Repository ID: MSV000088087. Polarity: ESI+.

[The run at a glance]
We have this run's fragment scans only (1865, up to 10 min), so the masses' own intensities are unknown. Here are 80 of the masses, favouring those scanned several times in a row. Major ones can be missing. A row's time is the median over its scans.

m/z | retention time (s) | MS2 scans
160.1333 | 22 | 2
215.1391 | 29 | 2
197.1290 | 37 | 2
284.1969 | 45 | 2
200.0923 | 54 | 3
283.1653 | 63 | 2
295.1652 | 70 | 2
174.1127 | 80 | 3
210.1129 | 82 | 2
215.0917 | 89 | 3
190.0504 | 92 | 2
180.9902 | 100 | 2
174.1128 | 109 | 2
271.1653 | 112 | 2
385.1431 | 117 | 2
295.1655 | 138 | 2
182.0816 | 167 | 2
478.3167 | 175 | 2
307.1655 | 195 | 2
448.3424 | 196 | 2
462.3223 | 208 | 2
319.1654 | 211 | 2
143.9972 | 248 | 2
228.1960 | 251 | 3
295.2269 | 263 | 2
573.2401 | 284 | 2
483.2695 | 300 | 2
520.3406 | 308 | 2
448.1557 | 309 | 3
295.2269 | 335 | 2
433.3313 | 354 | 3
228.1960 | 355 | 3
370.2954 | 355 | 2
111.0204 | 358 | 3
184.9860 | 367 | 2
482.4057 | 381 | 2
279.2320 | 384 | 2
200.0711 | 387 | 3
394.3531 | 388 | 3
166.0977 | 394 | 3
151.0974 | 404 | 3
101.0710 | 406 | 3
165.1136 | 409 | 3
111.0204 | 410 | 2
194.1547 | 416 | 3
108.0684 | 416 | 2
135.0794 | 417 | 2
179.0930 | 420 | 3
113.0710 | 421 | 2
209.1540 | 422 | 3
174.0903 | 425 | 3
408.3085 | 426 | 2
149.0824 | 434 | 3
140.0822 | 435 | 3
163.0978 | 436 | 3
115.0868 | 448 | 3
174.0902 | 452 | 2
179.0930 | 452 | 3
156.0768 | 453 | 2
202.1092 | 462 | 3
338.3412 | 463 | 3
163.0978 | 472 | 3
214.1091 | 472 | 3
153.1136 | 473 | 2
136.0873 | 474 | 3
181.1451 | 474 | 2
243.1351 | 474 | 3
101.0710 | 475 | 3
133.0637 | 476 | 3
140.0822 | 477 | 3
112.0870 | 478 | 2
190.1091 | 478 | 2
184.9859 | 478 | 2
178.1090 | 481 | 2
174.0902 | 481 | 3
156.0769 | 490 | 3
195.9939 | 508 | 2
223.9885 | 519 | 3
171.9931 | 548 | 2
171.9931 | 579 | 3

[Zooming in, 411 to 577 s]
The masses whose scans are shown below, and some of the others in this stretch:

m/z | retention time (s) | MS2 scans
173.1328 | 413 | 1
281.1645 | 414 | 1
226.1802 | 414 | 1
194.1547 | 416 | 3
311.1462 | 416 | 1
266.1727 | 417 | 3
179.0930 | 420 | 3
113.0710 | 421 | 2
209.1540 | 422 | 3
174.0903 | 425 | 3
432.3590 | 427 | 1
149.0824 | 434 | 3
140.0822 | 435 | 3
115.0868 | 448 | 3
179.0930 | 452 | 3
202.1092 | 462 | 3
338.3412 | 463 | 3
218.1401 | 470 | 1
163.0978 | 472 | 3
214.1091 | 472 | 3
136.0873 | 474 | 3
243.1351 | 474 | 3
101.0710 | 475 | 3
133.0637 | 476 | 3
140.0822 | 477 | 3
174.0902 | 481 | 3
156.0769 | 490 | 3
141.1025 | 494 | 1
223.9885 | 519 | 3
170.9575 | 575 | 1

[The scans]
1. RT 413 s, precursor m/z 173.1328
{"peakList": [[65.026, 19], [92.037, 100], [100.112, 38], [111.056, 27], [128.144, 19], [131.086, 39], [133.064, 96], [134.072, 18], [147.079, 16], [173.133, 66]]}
Best ion formula, uncertain: C13H17+. This ion alone may not settle the call. Much of the strong signal is not assigned to this ion.

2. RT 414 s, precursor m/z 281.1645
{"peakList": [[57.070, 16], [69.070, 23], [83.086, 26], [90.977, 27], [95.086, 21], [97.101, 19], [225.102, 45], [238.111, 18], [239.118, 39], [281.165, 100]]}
Best ion formula, uncertain: C18H21N2O+. This scan alone may not settle the call.
Fragment ions: 57.070 = C4H9+ | 69.070 = C5H9+ | 83.086 = C6H11+ | 95.086 = C7H11+ | 97.101 = C7H13+ | 225.102 = C14H13N2O+ loss of C4H8 | 238.111 = C15H14N2O+• | 239.118 = C15H15N2O+ loss of C3H6 | 281.165 = C18H21N2O+ precursor

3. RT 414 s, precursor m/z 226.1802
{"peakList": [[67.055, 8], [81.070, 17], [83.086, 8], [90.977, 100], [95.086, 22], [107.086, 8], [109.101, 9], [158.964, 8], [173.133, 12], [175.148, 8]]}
Best ion formula, uncertain: C13H24NO2+. Much of the strong signal is not assigned to this ion.

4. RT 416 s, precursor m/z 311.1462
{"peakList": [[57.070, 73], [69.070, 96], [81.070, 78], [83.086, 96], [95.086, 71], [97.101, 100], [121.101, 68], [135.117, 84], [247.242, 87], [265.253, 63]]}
By mass alone: 135.117 C10H15+, 121.101 C9H13+, 97.101 C7H13+, 95.086 C7H11+, 83.086 C6H11+, 81.070 C6H9+, 69.070 C5H9+, 57.070 C4H9+.

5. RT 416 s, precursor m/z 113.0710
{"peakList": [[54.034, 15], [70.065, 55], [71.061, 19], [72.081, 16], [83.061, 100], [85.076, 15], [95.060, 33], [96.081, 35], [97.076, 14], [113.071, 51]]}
Likely formula C5H8N2O ([M+H]+, ion C5H9N2O+).
Fragment ions: 54.034 = C3H4N+ loss of C2H5NO | 70.065 = C4H8N+ loss of HNCO | 71.061 = C3H7N2+ loss of C2H2O | 83.061 = C4H7N2+ loss of CH2O | 85.076 = C4H9N2+ loss of CO | 95.060 = C5H7N2+ loss of H2O | 113.071 = C5H9N2O+ precursor

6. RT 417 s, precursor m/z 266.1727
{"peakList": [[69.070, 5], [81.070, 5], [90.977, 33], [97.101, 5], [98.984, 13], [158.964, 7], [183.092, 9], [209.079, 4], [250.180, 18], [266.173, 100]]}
Ion formula C13H25NNaO3+; adduct and structure open. This ion alone may not settle the call.

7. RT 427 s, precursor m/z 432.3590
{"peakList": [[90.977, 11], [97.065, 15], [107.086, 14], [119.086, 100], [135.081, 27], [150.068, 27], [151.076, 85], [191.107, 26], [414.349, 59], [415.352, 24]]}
Best ion formula, uncertain: C26H46N3O2+. This ion alone may not settle the call.
Fragment ions: 97.065 = C6H9O+ | 107.086 = C8H11+ | 119.086 = C9H11+ | 135.081 = C9H11O+ | 150.068 = C9H10O2+• | 151.076 = C9H11O2+ | 191.107 = C12H15O2+ | 414.349 = C26H44N3O+ loss of H2O

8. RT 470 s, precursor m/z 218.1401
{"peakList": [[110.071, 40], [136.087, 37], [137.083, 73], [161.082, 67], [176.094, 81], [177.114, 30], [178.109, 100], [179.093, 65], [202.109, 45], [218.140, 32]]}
Best ion formula, uncertain: C11H16N5+. This ion alone may not settle the call.
Fragment ions: 110.071 = C5H8N3+ | 136.087 = C7H10N3+ loss of C4H6N2 | 137.083 = C6H9N4+ loss of C5H7N | 161.082 = C8H9N4+ loss of C3H7N | 176.094 = C8H10N5+ loss of C3H6 | 178.109 = C8H12N5+ loss of C3H4 | 202.109 = C10H12N5+ loss of CH4 | 218.140 = C11H16N5+ precursor

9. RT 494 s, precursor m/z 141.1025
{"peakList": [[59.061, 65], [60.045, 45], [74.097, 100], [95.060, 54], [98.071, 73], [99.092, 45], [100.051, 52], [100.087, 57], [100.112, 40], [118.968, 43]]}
Best ion formula, uncertain: C7H13N2O+.
Fragment ions: 59.061 = C2H7N2+ loss of C5H6O | 60.045 = C2H6NO+ loss of C5H7N | 74.097 = C4H12N+ loss of C3HNO | 95.060 = C5H7N2+ loss of C2H6O | 99.092 = C5H11N2+ loss of C2H2O

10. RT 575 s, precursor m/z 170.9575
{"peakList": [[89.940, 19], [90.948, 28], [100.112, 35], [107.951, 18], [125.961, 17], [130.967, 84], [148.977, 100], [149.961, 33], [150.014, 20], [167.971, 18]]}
Likely inorganic or metal-containing ion.

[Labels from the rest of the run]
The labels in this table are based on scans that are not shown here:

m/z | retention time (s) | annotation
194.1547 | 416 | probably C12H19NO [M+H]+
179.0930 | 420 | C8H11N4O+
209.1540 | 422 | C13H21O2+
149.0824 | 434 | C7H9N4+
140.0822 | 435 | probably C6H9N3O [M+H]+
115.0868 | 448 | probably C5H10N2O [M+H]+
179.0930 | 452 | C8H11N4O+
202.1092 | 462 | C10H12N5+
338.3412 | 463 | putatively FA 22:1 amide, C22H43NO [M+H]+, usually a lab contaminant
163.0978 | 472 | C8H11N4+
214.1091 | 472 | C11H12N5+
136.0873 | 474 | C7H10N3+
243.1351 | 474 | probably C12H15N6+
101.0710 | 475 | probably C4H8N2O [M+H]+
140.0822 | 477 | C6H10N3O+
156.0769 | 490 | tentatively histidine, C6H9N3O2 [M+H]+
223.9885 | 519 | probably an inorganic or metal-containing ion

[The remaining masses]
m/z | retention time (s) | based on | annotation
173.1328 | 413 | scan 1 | tentatively C13H17+ (the spectrum may be mixed)
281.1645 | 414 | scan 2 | tentatively C18H21N2O+
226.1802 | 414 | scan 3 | tentatively C13H24NO2+ (the spectrum may be mixed)
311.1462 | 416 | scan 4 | unknown
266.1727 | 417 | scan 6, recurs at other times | probably C13H25NNaO3+ (perhaps background, or a peak's tail)
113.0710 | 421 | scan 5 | probably C5H8N2O [M+H]+
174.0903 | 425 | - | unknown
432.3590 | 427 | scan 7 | tentatively C26H46N3O2+
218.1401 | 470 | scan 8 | tentatively C11H16N5+
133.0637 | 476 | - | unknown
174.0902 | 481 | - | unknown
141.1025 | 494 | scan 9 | tentatively C7H13N2O+
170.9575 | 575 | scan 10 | probably an inorganic or metal-containing ion